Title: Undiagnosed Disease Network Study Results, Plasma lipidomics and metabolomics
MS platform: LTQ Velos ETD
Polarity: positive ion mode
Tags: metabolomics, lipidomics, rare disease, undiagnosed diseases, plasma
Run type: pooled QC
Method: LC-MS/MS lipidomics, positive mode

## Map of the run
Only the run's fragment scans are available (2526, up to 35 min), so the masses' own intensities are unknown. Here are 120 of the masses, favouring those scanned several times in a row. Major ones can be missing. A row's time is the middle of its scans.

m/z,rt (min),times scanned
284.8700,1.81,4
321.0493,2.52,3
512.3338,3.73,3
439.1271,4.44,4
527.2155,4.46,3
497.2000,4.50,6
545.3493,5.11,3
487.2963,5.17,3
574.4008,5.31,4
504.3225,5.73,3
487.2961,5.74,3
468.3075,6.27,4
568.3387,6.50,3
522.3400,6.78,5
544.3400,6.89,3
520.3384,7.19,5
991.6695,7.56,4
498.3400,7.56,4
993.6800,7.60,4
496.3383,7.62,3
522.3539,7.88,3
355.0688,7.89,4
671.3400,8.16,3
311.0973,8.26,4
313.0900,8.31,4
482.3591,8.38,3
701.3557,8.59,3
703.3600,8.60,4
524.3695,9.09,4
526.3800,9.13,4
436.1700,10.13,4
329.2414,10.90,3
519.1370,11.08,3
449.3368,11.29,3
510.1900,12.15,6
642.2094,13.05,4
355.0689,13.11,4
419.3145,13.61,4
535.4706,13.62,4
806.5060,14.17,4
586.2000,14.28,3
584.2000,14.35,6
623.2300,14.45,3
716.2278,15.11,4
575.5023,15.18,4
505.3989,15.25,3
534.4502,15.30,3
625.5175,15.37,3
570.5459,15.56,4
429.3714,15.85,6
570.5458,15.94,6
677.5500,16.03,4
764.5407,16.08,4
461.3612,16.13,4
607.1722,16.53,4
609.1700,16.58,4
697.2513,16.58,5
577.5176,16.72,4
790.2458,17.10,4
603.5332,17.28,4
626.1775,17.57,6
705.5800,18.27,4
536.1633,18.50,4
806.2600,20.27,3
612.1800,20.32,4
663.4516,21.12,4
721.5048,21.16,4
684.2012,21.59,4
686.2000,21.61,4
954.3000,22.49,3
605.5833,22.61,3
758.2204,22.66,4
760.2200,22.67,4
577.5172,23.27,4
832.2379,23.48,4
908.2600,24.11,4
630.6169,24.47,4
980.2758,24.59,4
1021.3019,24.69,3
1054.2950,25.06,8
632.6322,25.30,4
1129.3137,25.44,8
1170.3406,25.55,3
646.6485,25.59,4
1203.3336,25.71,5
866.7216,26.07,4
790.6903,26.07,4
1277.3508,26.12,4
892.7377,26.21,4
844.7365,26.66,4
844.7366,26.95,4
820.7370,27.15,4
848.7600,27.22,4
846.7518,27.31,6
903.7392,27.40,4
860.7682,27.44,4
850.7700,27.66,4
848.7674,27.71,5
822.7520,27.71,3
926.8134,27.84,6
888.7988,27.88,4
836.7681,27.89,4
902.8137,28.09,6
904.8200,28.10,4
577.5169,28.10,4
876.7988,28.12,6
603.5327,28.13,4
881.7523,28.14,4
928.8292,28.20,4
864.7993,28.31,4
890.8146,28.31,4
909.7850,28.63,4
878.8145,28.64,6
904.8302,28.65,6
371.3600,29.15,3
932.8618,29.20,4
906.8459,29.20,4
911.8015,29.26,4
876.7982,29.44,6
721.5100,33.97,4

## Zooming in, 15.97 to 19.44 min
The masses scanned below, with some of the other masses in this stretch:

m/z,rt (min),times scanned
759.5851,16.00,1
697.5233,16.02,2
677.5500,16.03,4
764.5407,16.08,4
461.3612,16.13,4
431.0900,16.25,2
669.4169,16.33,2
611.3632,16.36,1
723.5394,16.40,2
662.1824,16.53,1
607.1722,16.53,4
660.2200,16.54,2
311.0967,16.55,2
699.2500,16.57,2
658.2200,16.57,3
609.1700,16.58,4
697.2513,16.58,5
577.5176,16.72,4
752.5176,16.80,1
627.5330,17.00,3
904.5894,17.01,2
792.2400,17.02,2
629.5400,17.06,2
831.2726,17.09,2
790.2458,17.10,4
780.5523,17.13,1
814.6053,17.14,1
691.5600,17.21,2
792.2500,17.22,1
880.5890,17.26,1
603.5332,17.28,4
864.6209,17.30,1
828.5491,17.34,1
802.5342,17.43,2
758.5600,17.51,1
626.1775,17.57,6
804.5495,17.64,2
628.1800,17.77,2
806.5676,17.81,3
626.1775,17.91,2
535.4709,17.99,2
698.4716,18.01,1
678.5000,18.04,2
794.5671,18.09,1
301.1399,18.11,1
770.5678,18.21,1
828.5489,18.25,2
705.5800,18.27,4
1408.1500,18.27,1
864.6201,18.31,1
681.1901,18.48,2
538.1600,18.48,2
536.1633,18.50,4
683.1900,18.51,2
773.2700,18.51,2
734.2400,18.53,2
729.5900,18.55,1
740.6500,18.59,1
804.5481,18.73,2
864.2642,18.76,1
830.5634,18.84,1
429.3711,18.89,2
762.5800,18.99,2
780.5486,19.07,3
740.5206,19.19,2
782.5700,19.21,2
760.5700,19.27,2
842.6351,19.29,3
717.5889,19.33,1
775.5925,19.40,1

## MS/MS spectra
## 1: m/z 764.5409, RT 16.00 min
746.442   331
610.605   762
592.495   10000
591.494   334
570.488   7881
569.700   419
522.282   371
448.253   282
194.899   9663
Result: Best ion formula, uncertain: C40H79NO10P+. A better scan would help confirm this. (p = 0.71).
Peaks:
- 570.488 C37H64NO3+
- 592.495 C36H66NO5+

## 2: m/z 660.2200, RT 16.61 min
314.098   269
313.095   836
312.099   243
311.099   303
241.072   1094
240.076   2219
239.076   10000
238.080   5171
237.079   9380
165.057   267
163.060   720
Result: Ranked ion formulas (unconfirmed): C31H38N3O11S+, score 0.11. By mass alone: 163.060 C6H11O5+.

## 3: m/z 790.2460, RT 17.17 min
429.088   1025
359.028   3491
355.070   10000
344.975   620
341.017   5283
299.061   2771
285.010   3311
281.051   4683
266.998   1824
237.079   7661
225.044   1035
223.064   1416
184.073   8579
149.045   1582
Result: By mass alone: 149.045 C5H9O5+.

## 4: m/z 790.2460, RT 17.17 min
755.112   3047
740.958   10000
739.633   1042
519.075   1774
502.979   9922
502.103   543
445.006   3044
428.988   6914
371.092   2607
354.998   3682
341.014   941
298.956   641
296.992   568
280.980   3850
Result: Likely siloxane background ion. A better scan would help confirm this. (p = 0.93)

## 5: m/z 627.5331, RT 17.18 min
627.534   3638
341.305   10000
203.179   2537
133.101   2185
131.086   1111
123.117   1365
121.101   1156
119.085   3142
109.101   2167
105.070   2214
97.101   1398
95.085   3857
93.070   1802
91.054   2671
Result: Best ion formula, uncertain: C41H71O4+.
Peaks:
- 91.054 C7H7+
- 93.070 C7H9+
- 95.085 C7H11+
- 97.101 C7H13+
- 105.070 C8H9+
- 109.101 C8H13+
- 119.085 C9H11+
- 121.101 C9H13+
- 123.117 C9H15+
- 131.086 C10H11+
- 133.101 C10H13+
- 203.179 C15H23+
- 341.305 C21H41O3+
- 627.534 C41H71O4+ precursor

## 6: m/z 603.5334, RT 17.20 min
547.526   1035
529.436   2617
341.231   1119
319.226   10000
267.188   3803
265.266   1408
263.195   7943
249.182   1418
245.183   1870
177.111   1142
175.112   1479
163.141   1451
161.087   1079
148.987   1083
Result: Best ion formula, uncertain: C39H71O4+. A better scan would help confirm this.

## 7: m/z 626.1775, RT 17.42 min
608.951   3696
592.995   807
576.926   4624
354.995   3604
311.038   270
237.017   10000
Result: Likely siloxane background ion. A better scan would help confirm this. (p = 0.93)

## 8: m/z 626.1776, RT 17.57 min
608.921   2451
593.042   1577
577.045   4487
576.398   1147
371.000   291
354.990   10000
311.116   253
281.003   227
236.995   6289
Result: Likely siloxane background ion. A better scan would help confirm this. (p = 0.93)

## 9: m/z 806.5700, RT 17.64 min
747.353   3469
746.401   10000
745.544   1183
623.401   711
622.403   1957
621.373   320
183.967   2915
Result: Best ion formula, uncertain: C46H81NO8P+. A better scan would help confirm this. Much of the strong signal is not assigned to this ion.

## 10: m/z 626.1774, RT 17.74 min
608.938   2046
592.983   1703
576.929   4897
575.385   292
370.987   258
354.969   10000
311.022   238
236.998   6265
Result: Likely siloxane background ion. A better scan would help confirm this. (p = 0.93)

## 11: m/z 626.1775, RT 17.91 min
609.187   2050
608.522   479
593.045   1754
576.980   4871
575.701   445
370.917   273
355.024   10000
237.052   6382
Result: Likely siloxane background ion. A better scan would help confirm this. (p = 0.93)

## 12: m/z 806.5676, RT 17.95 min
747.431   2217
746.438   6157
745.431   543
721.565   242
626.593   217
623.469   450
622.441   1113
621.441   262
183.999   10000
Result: Best ion formula, uncertain: C46H81NO8P+. A better scan would help confirm this.

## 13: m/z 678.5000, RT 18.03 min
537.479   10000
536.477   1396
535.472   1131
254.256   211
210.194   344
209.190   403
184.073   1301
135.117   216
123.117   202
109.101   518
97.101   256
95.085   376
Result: Best ion formula, uncertain: C44H69ClNO2+. A better scan would help confirm this.

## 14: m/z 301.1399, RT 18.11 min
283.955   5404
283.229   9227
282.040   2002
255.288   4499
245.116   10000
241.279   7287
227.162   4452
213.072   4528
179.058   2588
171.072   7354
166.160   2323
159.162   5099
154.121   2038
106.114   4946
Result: Best ion formula, uncertain: C16H22NaO4+.

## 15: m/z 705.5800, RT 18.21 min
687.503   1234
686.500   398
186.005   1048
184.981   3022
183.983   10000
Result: Best ion formula, uncertain: C40H82O7P+. A better scan would help confirm this. Much of the strong signal is not assigned to this ion.

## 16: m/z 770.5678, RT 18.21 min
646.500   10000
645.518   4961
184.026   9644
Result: Best ion formula, uncertain: C43H81NO8P+. A better scan would help confirm this.

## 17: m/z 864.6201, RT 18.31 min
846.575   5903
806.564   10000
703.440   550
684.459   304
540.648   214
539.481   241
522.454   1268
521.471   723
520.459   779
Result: A weak lead: Hex2Cer 34:1;O2, C46H87NO13, [M+H]+. The selected precursor is its M+2 isotope peak. (p = 0.51)

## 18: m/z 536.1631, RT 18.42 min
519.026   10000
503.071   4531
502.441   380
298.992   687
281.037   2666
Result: Likely siloxane background ion. A better scan would help confirm this. (p = 0.93)

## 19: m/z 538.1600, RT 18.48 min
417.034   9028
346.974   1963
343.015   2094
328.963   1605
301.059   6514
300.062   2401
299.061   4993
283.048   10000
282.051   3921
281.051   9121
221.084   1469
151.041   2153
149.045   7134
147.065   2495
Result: By mass alone: 149.045 C5H9O5+, 147.065 C6H11O4+.

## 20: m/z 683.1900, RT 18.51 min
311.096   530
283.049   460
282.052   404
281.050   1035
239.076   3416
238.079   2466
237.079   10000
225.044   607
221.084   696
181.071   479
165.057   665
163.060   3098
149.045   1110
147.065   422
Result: By mass alone: 163.060 C6H11O5+, 149.045 C5H9O5+. Often a marker: 163.060 (hexose oxonium); isomers are possible.

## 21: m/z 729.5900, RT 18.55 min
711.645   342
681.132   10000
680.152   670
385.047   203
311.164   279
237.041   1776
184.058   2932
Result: Best ion formula, uncertain: C41H82N2O6P+. A better scan would help confirm this. Much of the strong signal is not assigned to this ion.

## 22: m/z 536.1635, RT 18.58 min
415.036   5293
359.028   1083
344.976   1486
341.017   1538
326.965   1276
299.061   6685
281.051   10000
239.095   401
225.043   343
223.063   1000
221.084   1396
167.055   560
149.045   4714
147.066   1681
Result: By mass alone: 149.045 C5H9O5+, 147.066 C6H11O4+.

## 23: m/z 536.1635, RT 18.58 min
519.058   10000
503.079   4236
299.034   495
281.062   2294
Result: Likely siloxane background ion. A better scan would help confirm this. (p = 0.93)

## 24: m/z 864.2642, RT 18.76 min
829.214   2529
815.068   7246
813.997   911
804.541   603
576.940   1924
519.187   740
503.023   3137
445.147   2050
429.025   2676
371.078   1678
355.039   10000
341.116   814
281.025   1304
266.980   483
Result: Likely siloxane background ion. A better scan would help confirm this. (p = 0.93)

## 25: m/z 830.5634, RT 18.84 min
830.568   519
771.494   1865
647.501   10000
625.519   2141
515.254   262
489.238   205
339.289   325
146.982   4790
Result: C46H82NNaO8P+; most likely C46H82NO8P as [M+Na]+. No structure assigned. (p = 0.78).
Peaks:
- 146.982 C2H5NaO4P+
- 625.519 C41H69O4+
- 771.494 C43H73NaO8P+ loss of C3H9N
- 830.568 C46H82NNaO8P+ precursor

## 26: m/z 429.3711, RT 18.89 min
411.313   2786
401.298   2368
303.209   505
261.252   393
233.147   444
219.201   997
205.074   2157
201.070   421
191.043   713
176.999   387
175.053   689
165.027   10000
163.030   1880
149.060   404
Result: Ion formula C29H49O2+; adduct and structure open. A better scan would help confirm this. Much of the strong signal is not assigned to this ion.

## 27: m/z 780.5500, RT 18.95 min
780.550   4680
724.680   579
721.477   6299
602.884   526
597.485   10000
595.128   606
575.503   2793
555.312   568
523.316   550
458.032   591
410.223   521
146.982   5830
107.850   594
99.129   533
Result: C42H80NNaO8P+; most likely C42H80NO8P as [M+Na]+. No structure assigned. (p = 0.80).
Peaks:
- 146.982 C2H5NaO4P+
- 523.316 C27H49NaO6P+
- 575.503 C37H67O4+
- 721.477 C39H71NaO8P+ loss of C3H9N
- 780.550 C42H80NNaO8P+ precursor

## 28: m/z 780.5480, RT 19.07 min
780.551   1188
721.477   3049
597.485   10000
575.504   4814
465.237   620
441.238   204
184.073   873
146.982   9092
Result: C42H80NNaO8P+; most likely C42H80NO8P as [M+Na]+. No structure assigned. (p = 0.83). Likely class: Glycerophospholipids.
Peaks:
- 146.982 C2H5NaO4P+
- 465.237 C23H39NaO6P+
- 575.504 C37H67O4+
- 721.477 C39H71NaO8P+ loss of C3H9N
- 780.551 C42H80NNaO8P+ precursor

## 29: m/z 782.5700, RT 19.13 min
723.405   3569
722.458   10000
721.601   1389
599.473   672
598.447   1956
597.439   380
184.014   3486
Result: Best ion formula, uncertain: C44H81NO8P+. A better scan would help confirm this. Much of the strong signal is not assigned to this ion.

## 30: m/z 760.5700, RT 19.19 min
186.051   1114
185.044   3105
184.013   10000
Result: Best ion formula, uncertain: C45H78NO8+. A better scan would help confirm this. Much of the strong signal is not assigned to this ion.

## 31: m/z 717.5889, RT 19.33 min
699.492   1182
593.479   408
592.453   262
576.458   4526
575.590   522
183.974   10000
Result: Best ion formula, uncertain: C40H82N2O6P+. A better scan would help confirm this.

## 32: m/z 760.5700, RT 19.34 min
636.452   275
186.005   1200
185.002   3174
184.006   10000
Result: Best ion formula, uncertain: C45H78NO8+. A better scan would help confirm this. Much of the strong signal is not assigned to this ion.

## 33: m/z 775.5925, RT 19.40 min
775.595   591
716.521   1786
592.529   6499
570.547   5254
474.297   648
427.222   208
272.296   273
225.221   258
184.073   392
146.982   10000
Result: Best ion formula, uncertain: C42H84N2O8P+. A better scan would help confirm this. (p = 0.77).
Peaks:
- 474.297 C24H45NO6P+
- 592.529 C37H70NO4+
- 716.521 C39H75NO8P+ loss of C3H9N
- 775.595 C42H84N2O8P+ precursor

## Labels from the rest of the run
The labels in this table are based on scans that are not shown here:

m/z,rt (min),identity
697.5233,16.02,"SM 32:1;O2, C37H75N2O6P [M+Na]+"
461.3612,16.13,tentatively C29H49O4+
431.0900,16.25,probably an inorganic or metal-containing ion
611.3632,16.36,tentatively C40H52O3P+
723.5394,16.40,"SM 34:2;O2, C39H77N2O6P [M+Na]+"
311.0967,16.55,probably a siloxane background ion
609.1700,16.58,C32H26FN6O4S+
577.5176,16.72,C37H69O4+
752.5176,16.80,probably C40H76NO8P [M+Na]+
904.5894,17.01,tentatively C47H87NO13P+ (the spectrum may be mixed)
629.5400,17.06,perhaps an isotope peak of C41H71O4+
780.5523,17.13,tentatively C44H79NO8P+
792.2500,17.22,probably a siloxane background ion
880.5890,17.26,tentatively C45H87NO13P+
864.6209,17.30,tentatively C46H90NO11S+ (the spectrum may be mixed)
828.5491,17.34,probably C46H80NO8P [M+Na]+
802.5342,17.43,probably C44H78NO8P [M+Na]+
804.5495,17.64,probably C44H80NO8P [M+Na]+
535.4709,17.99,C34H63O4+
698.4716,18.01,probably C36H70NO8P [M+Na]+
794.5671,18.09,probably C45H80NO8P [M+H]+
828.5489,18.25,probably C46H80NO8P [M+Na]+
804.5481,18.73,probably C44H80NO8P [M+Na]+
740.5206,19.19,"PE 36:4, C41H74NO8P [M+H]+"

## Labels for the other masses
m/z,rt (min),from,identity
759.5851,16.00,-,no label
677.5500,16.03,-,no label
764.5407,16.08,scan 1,tentatively C40H79NO10P+
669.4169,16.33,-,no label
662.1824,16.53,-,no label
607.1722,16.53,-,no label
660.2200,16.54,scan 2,no label
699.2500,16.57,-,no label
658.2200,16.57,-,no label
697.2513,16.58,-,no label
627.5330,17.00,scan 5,tentatively C41H71O4+
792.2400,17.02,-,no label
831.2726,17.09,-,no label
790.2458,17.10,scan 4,probably a siloxane background ion
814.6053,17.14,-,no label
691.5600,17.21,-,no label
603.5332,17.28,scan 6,tentatively C39H71O4+
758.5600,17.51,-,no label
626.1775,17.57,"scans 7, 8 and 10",probably a siloxane background ion
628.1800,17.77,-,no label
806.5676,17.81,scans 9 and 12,tentatively C46H81NO8P+ (the spectrum may be mixed)
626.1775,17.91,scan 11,probably a siloxane background ion
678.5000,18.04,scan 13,tentatively C44H69ClNO2+
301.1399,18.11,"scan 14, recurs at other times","tentatively C16H22NaO4+ (perhaps background, or a peak's tail)"
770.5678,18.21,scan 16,tentatively C43H81NO8P+
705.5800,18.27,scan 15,tentatively C40H82O7P+ (the spectrum may be mixed)
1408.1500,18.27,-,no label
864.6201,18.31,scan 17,perhaps an isotope peak of C46H88NO13+
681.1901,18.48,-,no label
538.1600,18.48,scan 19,no label
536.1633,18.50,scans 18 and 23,probably a siloxane background ion
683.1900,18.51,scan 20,no label
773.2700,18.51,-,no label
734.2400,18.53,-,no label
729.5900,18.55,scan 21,tentatively C41H82N2O6P+ (the spectrum may be mixed)
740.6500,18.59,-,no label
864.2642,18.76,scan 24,probably a siloxane background ion
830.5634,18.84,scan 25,probably C46H82NO8P [M+Na]+
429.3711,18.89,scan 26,probably C29H49O2+ (the spectrum may be mixed)
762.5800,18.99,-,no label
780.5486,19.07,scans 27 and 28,probably C42H80NO8P [M+Na]+
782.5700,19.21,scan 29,tentatively C44H81NO8P+ (the spectrum may be mixed)
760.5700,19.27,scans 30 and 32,tentatively C45H78NO8+ (the spectrum may be mixed)
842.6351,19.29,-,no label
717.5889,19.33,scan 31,tentatively C40H82N2O6P+
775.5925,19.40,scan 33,tentatively C42H84N2O8P+